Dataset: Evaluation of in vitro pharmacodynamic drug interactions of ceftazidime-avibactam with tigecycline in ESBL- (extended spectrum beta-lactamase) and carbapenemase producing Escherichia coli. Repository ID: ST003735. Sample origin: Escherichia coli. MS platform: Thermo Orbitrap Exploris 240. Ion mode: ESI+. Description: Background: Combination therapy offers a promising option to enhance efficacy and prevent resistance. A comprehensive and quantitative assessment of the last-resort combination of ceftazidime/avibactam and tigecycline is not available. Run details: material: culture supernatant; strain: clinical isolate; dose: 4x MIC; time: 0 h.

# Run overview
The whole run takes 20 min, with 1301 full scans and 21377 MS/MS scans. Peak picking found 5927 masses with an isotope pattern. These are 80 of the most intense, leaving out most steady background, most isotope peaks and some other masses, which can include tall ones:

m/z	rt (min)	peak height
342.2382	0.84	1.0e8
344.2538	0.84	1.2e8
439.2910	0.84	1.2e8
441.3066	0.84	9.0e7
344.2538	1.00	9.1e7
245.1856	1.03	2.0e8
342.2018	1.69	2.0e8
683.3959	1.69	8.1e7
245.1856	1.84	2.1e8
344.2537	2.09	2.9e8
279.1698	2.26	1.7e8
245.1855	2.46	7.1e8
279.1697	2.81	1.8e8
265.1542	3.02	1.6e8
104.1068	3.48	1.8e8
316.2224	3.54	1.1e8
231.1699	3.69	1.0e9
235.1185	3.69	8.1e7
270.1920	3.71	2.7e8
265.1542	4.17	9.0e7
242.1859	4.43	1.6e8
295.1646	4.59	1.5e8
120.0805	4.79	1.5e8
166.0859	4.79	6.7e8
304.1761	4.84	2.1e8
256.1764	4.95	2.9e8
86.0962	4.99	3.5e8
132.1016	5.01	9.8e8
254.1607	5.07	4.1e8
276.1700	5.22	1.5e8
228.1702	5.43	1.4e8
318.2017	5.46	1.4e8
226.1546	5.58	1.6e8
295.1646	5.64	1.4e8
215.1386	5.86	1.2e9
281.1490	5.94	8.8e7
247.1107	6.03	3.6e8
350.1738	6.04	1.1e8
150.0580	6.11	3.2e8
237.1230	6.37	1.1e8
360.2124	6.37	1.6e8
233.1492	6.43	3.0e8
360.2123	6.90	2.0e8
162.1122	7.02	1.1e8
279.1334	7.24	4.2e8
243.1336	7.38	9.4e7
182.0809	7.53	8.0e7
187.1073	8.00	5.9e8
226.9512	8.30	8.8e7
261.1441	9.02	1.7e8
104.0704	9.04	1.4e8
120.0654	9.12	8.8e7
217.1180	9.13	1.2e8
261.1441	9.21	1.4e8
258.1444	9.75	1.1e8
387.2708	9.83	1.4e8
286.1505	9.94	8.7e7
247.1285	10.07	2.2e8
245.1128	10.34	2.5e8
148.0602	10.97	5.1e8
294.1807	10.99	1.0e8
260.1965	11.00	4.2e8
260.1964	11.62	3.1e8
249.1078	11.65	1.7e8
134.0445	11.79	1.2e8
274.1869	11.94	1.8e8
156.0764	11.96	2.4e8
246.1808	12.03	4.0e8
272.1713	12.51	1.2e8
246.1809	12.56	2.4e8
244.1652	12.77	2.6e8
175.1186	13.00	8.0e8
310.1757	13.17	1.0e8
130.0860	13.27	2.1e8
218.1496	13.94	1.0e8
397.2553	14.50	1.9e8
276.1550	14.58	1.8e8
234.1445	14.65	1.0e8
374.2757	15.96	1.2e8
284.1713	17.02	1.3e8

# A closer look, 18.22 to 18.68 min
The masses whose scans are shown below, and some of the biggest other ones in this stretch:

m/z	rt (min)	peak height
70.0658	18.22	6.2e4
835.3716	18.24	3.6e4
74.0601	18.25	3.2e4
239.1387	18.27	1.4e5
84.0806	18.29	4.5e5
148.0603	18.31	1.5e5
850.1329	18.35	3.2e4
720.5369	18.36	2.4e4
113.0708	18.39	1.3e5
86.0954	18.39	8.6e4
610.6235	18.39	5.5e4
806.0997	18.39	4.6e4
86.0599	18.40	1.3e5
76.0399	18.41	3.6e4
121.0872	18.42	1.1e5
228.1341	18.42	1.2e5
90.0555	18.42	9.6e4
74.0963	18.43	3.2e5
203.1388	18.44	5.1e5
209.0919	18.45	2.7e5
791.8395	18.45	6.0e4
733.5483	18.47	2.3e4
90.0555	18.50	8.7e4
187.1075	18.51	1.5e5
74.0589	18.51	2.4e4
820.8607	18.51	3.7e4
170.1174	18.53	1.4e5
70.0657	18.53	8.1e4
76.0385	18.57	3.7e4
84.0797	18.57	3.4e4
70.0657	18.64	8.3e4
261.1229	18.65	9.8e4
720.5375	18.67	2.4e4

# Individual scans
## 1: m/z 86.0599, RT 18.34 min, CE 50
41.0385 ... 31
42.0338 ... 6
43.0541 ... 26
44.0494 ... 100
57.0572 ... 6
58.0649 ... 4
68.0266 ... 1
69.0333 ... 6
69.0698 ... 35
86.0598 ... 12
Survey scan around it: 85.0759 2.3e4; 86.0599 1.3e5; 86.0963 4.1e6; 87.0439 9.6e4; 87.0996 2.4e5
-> C4H8NO+; most likely C4H7NO as [M+H]+. No structure assigned. The spectrum may be mixed.
Ranked candidates for C4H7NO [M+H]+:
0.10 pyrrolidin-3-one, O=C1CCNC1
0.03 2-methylazetidin-3-one, CC1NCC1=O
0.87 other
Peaks:
86.0598: precursor
69.0333: C4H5O+ loss of NH3
58.0649: C3H8N+ loss of CO
44.0494: C2H6N+ loss of C2H2O
43.0541: C3H7+ loss of HNCO
42.0338: C2H4N+ loss of C2H4O
41.0385: C3H5+ loss of CH3NO

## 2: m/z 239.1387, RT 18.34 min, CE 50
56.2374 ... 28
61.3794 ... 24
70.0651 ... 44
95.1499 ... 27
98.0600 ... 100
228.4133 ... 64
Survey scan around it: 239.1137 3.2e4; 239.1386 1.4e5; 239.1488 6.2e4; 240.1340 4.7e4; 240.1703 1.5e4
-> The ion is C12H19N2O3+.
Peaks:
98.0600: C5H8NO+
70.0651: C4H8N+

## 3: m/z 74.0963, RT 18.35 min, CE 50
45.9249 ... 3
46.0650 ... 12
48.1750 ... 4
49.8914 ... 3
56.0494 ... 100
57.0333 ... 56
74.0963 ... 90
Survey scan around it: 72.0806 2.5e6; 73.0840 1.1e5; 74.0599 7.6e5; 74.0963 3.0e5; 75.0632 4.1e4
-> Ion formula probably C4H12N+. The spectrum may be mixed.

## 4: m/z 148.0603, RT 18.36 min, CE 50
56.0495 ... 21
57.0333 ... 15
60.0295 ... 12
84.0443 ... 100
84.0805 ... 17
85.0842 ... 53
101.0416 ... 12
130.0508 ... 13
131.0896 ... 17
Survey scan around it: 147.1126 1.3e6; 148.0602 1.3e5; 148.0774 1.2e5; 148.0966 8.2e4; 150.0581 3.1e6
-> Likely glutamic acid, NC(CCC(=O)O)C(=O)O (C5H9NO4, [M+H]+). Likely class: Carboxylic acids and derivatives. The spectrum may be mixed.
Ranked candidates for C5H9NO4 [M+H]+:
0.88 glutamic acid, NC(CCC(=O)O)C(=O)O
0.12 other
Peaks:
84.0443: C4H6NO+ loss of CH2O2 + H2O
57.0333: C3H5O+ loss of C2H5NO3
56.0495: C3H6N+ loss of C2H4O4

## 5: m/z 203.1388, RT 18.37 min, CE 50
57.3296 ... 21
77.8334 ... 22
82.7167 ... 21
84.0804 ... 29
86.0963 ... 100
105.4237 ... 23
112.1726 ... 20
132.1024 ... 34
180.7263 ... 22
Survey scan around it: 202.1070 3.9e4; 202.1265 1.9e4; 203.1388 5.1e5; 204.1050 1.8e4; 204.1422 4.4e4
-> C9H19N2O3+; most likely C9H18N2O3 as [M+H]+. No structure assigned. Likely class: Carboxylic acids and derivatives.
Ranked candidates for C9H18N2O3 [M+H]+:
0.39 Ala-Leu, CC(C)CC(NC(=O)C(C)N)C(=O)O
0.10 Ala-Ile, CCC(C)C(NC(=O)C(C)N)C(=O)O
0.51 other
Peaks:
132.1024: C6H14NO2+ loss of C3H5NO
86.0963: C5H12N+
84.0804: C5H10N+

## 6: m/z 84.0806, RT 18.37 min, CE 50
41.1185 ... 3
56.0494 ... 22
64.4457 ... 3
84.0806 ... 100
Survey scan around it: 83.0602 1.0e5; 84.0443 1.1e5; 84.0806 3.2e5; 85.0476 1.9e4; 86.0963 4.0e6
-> C5H10N+; most likely C5H9N as [M+H]+. No structure assigned. A better scan would help confirm this.
Ranked candidates:
0.17 Pentanenitrile, CCCCC#N as [M+H]+
0.03 Prolinol, OCC1CCCN1 as [M+H-H2O]+
0.80 other
Peaks:
84.0806: precursor
56.0494: C3H6N+ loss of C2H4

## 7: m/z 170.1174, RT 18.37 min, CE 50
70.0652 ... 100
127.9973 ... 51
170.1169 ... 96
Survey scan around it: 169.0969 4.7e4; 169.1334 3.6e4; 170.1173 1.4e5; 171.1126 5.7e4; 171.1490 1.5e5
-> The ion is C9H16NO2+. A better scan would help confirm this.
Peaks:
170.1169: precursor
70.0652: C4H8N+

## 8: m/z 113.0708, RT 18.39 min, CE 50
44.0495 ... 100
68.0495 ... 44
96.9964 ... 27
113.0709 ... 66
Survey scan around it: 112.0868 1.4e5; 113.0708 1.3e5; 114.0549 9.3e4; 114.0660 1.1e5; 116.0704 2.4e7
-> C5H9N2O+; most likely C5H8N2O as [M+H]+. No structure assigned.
Peaks:
113.0709: precursor
68.0495: C4H6N+ loss of CH3NO
44.0495: C2H6N+ loss of C3H3NO

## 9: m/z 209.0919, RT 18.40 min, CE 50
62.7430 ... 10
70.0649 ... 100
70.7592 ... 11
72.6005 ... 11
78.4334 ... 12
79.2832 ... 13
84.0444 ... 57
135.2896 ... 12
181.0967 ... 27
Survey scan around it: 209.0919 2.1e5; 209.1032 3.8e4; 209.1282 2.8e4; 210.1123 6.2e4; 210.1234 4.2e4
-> The ion is C10H13N2O3+. Likely class: Carboxylic acids and derivatives.
Ranked candidates:
0.21 1,7-diazatricyclo[7.3.0.03,7]dodecane-2,6,8-trione, O=C1C2CCC(=O)N2C(=O)C2CCCN12 as [M+H]+
0.10 Cyclo(Pro-Glu), O=C(O)CCC1NC(=O)C2CCCN2C1=O as [M+H-H2O]+
0.06 PyroGlu-Pro, O=C1CCC(C(=O)N2CCCC2C(=O)O)N1 as [M+H-H2O]+
0.63 other
Peaks:
181.0967: C9H13N2O2+ loss of CO
84.0444: C4H6NO+
70.0649: C4H8N+

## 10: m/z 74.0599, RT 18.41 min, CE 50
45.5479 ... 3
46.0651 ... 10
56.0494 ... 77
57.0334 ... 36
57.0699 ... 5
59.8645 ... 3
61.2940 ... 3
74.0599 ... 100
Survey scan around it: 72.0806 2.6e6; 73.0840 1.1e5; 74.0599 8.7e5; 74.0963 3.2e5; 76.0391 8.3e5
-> C3H8NO+; most likely C3H7NO as [M+H]+. No structure assigned.
Ranked candidates for C3H7NO [M+H]+:
0.39 Aminoacetone, CC(=O)CN
0.09 Propanamide, CCC(N)=O
0.03 2-aminoprop-2-en-1-ol, C=C(N)CO
0.49 other
Peaks:
74.0599: precursor
57.0334: C3H5O+ loss of NH3
56.0494: C3H6N+ loss of H2O
46.0651: C2H8N+ loss of CO

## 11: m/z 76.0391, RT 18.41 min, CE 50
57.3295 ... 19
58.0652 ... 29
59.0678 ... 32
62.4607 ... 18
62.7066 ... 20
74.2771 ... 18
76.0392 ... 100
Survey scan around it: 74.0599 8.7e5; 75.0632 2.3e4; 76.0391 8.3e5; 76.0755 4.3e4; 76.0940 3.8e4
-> Ion formula probably C2H6NO2+. Much of the strong signal is not assigned to this ion.

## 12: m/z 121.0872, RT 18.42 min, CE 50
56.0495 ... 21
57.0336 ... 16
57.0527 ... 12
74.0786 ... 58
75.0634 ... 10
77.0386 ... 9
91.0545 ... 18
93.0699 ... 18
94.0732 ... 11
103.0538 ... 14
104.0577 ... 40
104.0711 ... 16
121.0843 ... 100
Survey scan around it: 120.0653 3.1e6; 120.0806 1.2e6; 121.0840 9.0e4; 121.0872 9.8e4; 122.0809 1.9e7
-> Fragments with one fitting formula: 93.0699 C7H9+, 91.0545 C7H7+, 77.0386 C6H5+, 56.0495 C3H6N+. The spectrum may be mixed.

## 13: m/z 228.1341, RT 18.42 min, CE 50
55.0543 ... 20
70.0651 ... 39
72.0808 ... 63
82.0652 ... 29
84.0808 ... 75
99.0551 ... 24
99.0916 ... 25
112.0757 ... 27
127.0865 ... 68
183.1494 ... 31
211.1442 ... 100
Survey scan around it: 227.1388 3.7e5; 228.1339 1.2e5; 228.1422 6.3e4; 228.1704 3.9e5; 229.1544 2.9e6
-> The ion is C10H18N3O3+. Another ion of the same compound would help confirm this. The spectrum may be mixed.
Peaks:
127.0865: C6H11N2O+
112.0757: C6H10NO+
99.0916: C5H11N2+
99.0551: C4H7N2O+
84.0808: C5H10N+
82.0652: C5H8N+
72.0808: C4H10N+
70.0651: C4H8N+
55.0543: C4H7+

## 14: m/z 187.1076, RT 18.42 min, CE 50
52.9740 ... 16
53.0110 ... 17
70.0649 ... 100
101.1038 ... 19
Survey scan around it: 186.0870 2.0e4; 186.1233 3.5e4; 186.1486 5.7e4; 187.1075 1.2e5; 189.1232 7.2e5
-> C8H15N2O3+; most likely C8H14N2O3 as [M+H]+. No structure assigned. Likely class: Carboxylic acids and derivatives.
Ranked candidates for C8H14N2O3 [M+H]+:
0.35 Alanyl-proline, CC(N)C(=O)N1CCCC1C(=O)O
0.04 Methyl prolylglycinate, COC(=O)CNC(=O)C1CCCN1
0.61 other
Peaks:
70.0649: C4H8N+

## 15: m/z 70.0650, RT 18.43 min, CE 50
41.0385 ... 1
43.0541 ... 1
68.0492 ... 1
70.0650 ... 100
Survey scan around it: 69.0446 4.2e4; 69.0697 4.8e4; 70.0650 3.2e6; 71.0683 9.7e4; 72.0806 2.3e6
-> The ion is C4H8N+.
Peaks:
70.0650: precursor
43.0541: C3H7+ loss of HCN
41.0385: C3H5+ loss of CH3N

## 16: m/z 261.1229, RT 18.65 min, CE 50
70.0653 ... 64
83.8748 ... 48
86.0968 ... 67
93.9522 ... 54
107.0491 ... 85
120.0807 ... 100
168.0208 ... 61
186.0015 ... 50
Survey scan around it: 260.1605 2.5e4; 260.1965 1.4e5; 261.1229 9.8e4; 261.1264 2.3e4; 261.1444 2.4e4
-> [M+H]+ of C14H16N2O3; a weak lead is cyclo(tyrosyl-prolyl), O=C1NC(Cc2ccc(O)cc2)C(=O)N2CCCC12 or something close to it. Likely class: Carboxylic acids and derivatives.
Ranked candidates for C14H16N2O3 [M+H]+:
0.33 cyclo(tyrosyl-prolyl), O=C1NC(Cc2ccc(O)cc2)C(=O)N2CCCC12
0.14 cyclo(-L-Phe-D-6-Hyp), O=C1C(Cc2ccccc2)N=C(O)C2(O)CCCN12
0.53 other
Peaks:
120.0807: C8H10N+
107.0491: C7H7O+
86.0968: C5H12N+
70.0653: C4H8N+

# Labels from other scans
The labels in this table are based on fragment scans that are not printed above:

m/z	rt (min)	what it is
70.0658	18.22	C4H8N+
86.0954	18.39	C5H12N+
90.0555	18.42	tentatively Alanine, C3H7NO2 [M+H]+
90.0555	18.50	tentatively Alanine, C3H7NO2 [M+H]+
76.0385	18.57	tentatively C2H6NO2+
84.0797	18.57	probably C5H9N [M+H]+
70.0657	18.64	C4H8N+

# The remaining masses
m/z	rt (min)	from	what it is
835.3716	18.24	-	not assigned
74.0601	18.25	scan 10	probably C3H7NO [M+H]+
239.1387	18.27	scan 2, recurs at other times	C12H19N2O3+ (perhaps background, or a peak's tail)
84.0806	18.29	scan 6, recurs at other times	probably C5H9N [M+H]+ (perhaps background, or a peak's tail)
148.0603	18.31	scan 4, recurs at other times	likely glutamic acid, C5H9NO4 [M+H]+ (the spectrum may be mixed) (perhaps background, or a peak's tail)
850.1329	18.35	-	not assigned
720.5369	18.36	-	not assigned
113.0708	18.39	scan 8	probably C5H8N2O [M+H]+
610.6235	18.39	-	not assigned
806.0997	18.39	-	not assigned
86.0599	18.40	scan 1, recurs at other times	probably C4H7NO [M+H]+ (the spectrum may be mixed) (perhaps background, or a peak's tail)
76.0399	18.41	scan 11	tentatively C2H6NO2+ (the spectrum may be mixed)
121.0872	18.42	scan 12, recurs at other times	not assigned (perhaps background, or a peak's tail)
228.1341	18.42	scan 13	probably C10H18N3O3+ (the spectrum may be mixed)
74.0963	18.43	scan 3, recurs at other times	tentatively C4H12N+ (the spectrum may be mixed) (perhaps background, or a peak's tail)
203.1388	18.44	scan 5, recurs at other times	probably C9H18N2O3 [M+H]+ (perhaps background, or a peak's tail)
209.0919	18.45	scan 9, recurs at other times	C10H13N2O3+ (perhaps background, or a peak's tail)
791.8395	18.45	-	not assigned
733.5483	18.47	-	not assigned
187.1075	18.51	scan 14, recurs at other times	probably C8H14N2O3 [M+H]+ (perhaps background, or a peak's tail)
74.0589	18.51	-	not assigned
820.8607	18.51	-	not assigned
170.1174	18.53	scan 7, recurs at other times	probably C9H16NO2+ (perhaps background, or a peak's tail)
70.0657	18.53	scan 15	C4H8N+
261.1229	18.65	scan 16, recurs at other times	tentatively cyclo(tyrosyl-prolyl) or an isomer, C14H16N2O3 [M+H]+ (perhaps background, or a peak's tail)
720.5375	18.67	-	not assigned